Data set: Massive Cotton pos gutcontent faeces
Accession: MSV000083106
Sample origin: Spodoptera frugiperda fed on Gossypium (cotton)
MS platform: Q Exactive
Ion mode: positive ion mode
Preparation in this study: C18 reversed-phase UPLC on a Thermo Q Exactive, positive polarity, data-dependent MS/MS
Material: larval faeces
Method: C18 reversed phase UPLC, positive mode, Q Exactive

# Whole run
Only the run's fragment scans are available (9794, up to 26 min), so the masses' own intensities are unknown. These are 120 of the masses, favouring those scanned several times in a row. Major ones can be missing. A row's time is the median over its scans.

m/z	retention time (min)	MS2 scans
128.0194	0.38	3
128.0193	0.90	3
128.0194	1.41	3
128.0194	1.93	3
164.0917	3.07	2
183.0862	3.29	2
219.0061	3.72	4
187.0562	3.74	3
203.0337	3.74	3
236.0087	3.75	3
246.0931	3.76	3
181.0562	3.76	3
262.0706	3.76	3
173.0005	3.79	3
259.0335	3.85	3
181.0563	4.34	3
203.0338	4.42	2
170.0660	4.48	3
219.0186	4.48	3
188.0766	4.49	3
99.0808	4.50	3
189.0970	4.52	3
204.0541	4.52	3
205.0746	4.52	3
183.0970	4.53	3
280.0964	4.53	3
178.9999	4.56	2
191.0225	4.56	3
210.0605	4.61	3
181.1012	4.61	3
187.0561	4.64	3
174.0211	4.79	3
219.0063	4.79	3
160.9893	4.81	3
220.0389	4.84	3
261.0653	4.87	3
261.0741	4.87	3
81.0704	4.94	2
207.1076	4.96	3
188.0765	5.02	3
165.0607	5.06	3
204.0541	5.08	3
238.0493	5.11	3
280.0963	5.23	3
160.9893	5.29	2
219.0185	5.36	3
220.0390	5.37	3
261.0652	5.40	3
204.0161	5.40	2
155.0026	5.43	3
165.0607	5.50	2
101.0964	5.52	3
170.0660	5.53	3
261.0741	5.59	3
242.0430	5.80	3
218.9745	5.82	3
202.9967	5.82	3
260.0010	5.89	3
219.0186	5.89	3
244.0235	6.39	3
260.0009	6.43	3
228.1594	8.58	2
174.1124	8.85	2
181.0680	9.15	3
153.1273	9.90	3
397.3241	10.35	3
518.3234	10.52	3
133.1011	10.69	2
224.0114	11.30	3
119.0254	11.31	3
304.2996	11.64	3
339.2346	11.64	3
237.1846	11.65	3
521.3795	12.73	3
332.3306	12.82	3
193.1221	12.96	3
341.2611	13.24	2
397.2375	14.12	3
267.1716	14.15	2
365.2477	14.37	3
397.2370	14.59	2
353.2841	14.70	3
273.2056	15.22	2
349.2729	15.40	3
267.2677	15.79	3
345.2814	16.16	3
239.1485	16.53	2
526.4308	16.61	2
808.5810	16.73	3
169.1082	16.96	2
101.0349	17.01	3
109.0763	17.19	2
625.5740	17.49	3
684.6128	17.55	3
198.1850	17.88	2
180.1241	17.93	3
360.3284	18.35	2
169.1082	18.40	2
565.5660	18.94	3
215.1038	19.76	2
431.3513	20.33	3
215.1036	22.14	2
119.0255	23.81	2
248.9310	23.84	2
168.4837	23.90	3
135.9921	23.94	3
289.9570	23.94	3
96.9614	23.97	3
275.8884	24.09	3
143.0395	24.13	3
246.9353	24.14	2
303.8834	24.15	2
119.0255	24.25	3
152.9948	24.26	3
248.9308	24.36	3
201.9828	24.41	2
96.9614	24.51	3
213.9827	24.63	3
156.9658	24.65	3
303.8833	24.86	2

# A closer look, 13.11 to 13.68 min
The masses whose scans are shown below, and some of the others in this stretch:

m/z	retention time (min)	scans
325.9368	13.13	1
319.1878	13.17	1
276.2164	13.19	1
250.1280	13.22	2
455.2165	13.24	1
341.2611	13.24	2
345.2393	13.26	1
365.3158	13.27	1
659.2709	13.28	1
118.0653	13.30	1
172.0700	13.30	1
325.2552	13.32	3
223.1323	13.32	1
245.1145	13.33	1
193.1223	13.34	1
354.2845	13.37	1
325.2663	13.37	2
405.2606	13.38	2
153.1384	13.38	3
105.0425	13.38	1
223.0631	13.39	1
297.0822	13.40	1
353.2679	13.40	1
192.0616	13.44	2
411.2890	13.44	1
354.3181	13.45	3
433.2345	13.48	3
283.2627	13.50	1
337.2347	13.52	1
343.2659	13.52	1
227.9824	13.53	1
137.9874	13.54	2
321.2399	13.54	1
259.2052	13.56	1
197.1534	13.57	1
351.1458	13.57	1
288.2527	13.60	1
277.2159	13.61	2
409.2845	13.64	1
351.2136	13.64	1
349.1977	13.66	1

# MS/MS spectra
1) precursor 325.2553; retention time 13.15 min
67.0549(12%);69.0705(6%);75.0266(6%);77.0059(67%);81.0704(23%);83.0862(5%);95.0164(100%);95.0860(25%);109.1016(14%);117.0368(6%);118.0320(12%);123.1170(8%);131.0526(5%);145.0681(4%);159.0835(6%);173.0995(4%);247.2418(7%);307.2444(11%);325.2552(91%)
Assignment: Ion formula probably C20H37OS+. Another ion of the same compound would help confirm this. (p = 0.59).
Annotated peaks:
67.0549 = C5H7+
69.0705 = C5H9+
75.0266 = C3H7S+
77.0059 = C2H5OS+
81.0704 = C6H9+
83.0862 = C6H11+
95.0860 = C7H11+
109.1016 = C8H13+
117.0368 = C5H9OS+
123.1170 = C9H15+
131.0526 = C6H11OS+ (C14H26 lost)
145.0681 = C7H13OS+ (C13H24 lost)
159.0835 = C8H15OS+ (C12H22 lost)
173.0995 = C9H17OS+ (C11H20 lost)
247.2418 = C18H31+ (C2H6OS lost)
325.2552 = C20H37OS+ (precursor)

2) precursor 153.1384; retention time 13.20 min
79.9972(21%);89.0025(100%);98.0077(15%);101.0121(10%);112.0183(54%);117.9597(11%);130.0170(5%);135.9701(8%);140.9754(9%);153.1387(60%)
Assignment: Ion formula probably C9H17N2+. Another ion of the same compound would help confirm this. Some main peaks are unassigned, so the spectrum may be mixed.

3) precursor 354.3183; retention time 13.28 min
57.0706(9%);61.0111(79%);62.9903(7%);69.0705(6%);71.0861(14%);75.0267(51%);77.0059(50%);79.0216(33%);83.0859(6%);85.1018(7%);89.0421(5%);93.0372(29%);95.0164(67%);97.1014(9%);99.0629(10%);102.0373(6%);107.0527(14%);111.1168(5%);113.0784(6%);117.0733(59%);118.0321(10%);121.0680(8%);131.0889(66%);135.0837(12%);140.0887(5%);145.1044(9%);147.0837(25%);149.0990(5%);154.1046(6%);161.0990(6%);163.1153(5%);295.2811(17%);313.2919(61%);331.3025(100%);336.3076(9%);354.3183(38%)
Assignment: Low-mass fragments fit 111.1168 C8H15+, 97.1014 C7H13+, 85.1018 C6H13+, 83.0859 C6H11+, 71.0861 C5H11+, 69.0705 C5H9+, 57.0706 C4H9+. No formula scored well. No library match.

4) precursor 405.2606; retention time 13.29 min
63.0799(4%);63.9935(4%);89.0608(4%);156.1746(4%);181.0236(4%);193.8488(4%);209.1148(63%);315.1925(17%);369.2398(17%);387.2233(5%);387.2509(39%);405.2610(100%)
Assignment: Likely formula C22H38O5 ([M+Na]+, ion C22H38NaO5+). (p = 0.74).
Ranked candidates for C22H38O5 [M+Na]+:
38% misoprostol, CCCCC(C)(O)CC=CC1C(O)CC(=O)C1CCCCCCC(=O)OC
5% 15(R)-15-methyl Prostaglandin F2-alpha methyl ester, CCCCCC(C)(O)C=CC1C(O)CC(O)C1CC=CCCCC(=O)OC
57% something else
Annotated peaks:
209.1148 = C10H18NaO3+ (C12H20O2 lost)
387.2509 = C22H36NaO4+ (H2O lost)
405.2610 = C22H38NaO5+ (precursor)

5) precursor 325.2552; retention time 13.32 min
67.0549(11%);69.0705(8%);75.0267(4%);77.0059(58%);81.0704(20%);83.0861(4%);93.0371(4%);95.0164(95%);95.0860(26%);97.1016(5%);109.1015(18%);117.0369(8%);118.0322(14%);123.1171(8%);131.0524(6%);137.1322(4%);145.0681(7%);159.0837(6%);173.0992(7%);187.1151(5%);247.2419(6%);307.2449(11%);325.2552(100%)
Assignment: Precursor loses H2O to 307.2449. Low-mass fragments fit 123.1171 C9H15+, 109.1015 C8H13+, 97.1016 C7H13+, 95.0860 C7H11+, 81.0704 C6H9+, 69.0705 C5H9+, 67.0549 C5H7+. No formula scored well. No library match.

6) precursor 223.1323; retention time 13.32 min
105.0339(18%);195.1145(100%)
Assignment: Ion formula C13H19O3+; adduct and structure open. A better scan would help confirm this. Some main peaks are unassigned, so the spectrum may be mixed.

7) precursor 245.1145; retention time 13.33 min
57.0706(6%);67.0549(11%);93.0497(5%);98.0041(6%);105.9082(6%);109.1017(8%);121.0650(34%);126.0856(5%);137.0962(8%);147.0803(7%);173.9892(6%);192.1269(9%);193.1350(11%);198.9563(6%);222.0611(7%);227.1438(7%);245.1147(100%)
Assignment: Likely formula C13H18O3 ([M+Na]+, ion C13H18NaO3+). Another ion of the same compound would help confirm this. (p = 0.74).
Annotated peaks:
57.0706 = C4H9+ (C9H9NaO3 lost)
67.0549 = C5H7+ (C8H11NaO3 lost)
109.1017 = C8H13+ (C5H5NaO3 lost)
121.0650 = C8H9O+ (C5H9NaO2 lost)
137.0962 = C9H13O+ (C4H5NaO2 lost)
147.0803 = C10H11O+ (C3H7NaO2 lost)
245.1147 = C13H18NaO3+ (precursor)

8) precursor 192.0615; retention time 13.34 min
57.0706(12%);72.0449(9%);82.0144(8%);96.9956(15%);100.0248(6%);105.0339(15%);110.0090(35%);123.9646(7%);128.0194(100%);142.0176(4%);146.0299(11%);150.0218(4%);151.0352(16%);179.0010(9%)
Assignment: No formula scored well. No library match.

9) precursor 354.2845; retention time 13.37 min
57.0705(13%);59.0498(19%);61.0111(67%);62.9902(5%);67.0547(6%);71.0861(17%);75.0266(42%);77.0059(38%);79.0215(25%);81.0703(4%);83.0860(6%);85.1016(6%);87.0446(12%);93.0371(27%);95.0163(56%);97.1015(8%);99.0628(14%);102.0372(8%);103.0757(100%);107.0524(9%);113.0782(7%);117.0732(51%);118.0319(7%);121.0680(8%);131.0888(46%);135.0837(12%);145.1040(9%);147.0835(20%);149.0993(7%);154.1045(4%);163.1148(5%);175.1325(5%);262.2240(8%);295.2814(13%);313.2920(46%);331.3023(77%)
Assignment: Ion formula probably C17H40NO6+. This spectrum alone may not be enough to confirm it. Some main peaks are unassigned, so the spectrum may be mixed.

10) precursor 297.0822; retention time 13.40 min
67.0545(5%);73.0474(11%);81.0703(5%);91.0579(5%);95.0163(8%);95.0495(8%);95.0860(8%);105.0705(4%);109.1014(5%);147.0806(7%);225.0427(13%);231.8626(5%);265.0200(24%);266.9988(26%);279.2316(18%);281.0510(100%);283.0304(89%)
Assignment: Likely iron adduct ion: FeC10H25O4S+. (p = 0.68)

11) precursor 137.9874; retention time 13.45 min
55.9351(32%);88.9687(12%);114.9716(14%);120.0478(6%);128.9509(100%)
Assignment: Likely inorganic or metal-containing ion. (p = 0.80)

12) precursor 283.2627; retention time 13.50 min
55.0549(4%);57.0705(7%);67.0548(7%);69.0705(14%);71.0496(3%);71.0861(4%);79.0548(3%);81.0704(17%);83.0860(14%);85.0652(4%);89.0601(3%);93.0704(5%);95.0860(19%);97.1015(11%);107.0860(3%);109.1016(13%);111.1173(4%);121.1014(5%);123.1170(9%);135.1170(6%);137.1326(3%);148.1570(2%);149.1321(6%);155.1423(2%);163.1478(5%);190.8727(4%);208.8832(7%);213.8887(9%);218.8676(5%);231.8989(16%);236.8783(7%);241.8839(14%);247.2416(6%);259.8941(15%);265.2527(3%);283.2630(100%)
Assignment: Likely formula C18H34O2 ([M+H]+, ion C18H35O2+). (p = 0.72).
Annotated peaks:
55.0549 = C4H7+
57.0705 = C4H9+
67.0548 = C5H7+
69.0705 = C5H9+
71.0496 = C4H7O+
71.0861 = C5H11+
79.0548 = C6H7+
81.0704 = C6H9+
83.0860 = C6H11+
85.0652 = C5H9O+ (C13H26O lost)
93.0704 = C7H9+
95.0860 = C7H11+ (C11H24O2 lost)
97.1015 = C7H13+ (C11H22O2 lost)
107.0860 = C8H11+
109.1016 = C8H13+ (C10H22O2 lost)
111.1173 = C8H15+ (C10H20O2 lost)
121.1014 = C9H13+
123.1170 = C9H15+ (C9H20O2 lost)
135.1170 = C10H15+
137.1326 = C10H17+ (C8H18O2 lost)
149.1321 = C11H17+
265.2527 = C18H33O+ (H2O lost)
283.2630 = C18H35O2+ (precursor)

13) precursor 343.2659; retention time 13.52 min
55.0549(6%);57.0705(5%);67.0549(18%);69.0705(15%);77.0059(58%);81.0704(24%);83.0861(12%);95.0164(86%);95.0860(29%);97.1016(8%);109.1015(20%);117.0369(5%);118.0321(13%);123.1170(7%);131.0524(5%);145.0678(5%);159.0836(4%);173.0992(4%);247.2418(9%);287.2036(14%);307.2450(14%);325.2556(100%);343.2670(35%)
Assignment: Likely formula C20H38O2S ([M+H]+, ion C20H39O2S+). (p = 0.74).
Ranked candidates for C20H38O2S [M+H]+:
18% CCCCCC=CCC=CCCCCCCCCS(=O)CCO (in silico)
82% something else
Annotated peaks:
55.0549 = C4H7+
57.0705 = C4H9+
67.0549 = C5H7+
69.0705 = C5H9+
77.0059 = C2H5OS+
81.0704 = C6H9+
83.0861 = C6H11+
95.0164 = C2H7O2S+
95.0860 = C7H11+
97.1016 = C7H13+
109.1015 = C8H13+
117.0369 = C5H9OS+
123.1170 = C9H15+
131.0524 = C6H11OS+
145.0678 = C7H13OS+ (C13H26O lost)
159.0836 = C8H15OS+ (C12H24O lost)
173.0992 = C9H17OS+ (C11H22O lost)
247.2418 = C18H31+
343.2670 = C20H39O2S+ (precursor)

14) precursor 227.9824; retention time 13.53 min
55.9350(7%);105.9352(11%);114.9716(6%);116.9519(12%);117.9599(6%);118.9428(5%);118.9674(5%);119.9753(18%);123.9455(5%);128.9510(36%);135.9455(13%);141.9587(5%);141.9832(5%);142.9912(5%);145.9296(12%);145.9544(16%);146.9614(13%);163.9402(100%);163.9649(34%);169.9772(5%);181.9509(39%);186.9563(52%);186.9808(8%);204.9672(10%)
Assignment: Likely inorganic or metal-containing ion. (p = 0.80)

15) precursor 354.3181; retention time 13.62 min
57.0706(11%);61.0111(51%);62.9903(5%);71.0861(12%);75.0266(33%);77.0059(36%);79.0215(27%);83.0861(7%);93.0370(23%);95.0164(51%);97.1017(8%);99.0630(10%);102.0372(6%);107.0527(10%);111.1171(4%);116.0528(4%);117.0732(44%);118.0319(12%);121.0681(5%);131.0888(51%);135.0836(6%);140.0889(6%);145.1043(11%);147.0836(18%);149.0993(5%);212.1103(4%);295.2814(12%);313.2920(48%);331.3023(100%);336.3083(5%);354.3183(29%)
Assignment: Low-mass fragments fit 97.1017 C7H13+, 83.0861 C6H11+, 71.0861 C5H11+, 57.0706 C4H9+. No formula scored well. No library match.

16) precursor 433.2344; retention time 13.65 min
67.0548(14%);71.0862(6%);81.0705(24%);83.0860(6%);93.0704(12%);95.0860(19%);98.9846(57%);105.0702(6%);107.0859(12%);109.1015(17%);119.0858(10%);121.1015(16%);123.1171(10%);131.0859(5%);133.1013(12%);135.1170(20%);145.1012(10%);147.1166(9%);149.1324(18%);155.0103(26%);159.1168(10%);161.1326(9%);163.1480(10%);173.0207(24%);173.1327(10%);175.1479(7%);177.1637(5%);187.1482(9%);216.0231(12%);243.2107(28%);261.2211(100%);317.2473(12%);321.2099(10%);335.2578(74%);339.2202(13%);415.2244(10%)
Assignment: Likely formula C21H37O7P ([M+H]+, ion C21H38O7P+). (p = 0.90). Class: Glycerophospholipids.
Annotated peaks:
67.0548 = C5H7+
71.0862 = C5H11+
81.0705 = C6H9+
83.0860 = C6H11+
93.0704 = C7H9+
95.0860 = C7H11+
98.9846 = H4O4P+
105.0702 = C8H9+
107.0859 = C8H11+
109.1015 = C8H13+
119.0858 = C9H11+
121.1015 = C9H13+
123.1171 = C9H15+
131.0859 = C10H11+
133.1013 = C10H13+
135.1170 = C10H15+
145.1012 = C11H13+
147.1166 = C11H15+
149.1324 = C11H17+
155.0103 = C3H8O5P+
159.1168 = C12H15+
161.1326 = C12H17+
163.1480 = C12H19+
173.0207 = C3H10O6P+
173.1327 = C13H17+
175.1479 = C13H19+
177.1637 = C13H21+
187.1482 = C14H19+
243.2107 = C18H27+
261.2211 = C18H29O+ (C3H9O6P lost)
335.2578 = C21H35O3+ (H3PO4 lost)
415.2244 = C21H36O6P+ (H2O lost)

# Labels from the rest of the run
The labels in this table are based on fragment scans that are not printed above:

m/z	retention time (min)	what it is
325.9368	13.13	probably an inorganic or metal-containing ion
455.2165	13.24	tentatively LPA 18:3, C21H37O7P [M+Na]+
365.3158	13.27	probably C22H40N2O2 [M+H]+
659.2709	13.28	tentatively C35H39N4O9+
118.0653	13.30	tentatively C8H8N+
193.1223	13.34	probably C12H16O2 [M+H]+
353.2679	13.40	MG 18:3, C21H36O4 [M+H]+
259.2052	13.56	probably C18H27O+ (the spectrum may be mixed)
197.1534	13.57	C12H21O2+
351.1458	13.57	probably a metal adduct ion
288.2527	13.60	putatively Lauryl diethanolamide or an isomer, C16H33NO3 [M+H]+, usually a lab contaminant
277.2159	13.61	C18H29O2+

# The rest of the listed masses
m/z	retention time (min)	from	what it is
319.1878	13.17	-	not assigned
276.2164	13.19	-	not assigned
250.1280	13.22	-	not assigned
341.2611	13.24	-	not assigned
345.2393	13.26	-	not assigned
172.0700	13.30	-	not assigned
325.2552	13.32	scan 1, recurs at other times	tentatively C20H37OS+ (perhaps background, or a peak's tail)
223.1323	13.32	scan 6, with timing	probably [M+H]+ of the molecule that gives 245.1145 (C13H18O3)
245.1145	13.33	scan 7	probably C13H18O3 [M+Na]+
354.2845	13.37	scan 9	tentatively C17H40NO6+ (the spectrum may be mixed)
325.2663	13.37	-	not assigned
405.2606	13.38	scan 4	probably C22H38O5 [M+Na]+
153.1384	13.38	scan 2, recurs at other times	tentatively C9H17N2+ (the spectrum may be mixed) (perhaps background, or a peak's tail)
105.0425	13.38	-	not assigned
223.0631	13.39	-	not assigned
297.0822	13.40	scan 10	probably an iron adduct ion
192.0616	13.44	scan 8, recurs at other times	not assigned (perhaps background, or a peak's tail)
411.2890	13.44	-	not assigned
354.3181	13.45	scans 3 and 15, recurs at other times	not assigned (perhaps background, or a peak's tail)
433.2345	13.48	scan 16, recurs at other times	probably C21H37O7P [M+H]+ (perhaps background, or a peak's tail)
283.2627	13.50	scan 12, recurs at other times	probably C18H34O2 [M+H]+ (perhaps background, or a peak's tail)
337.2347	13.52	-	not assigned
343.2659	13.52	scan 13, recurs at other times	probably C20H38O2S [M+H]+ (perhaps background, or a peak's tail)
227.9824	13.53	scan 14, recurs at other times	probably an inorganic or metal-containing ion (perhaps background, or a peak's tail)
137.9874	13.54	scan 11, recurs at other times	probably an inorganic or metal-containing ion (perhaps background, or a peak's tail)
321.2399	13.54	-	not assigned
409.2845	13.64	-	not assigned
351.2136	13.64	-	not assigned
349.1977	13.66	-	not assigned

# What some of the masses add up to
- At 13.33 min, 2 masses probably come from one molecule, C13H18O3: 245.1145 [M+Na]+ and 223.1323 [M+H]+.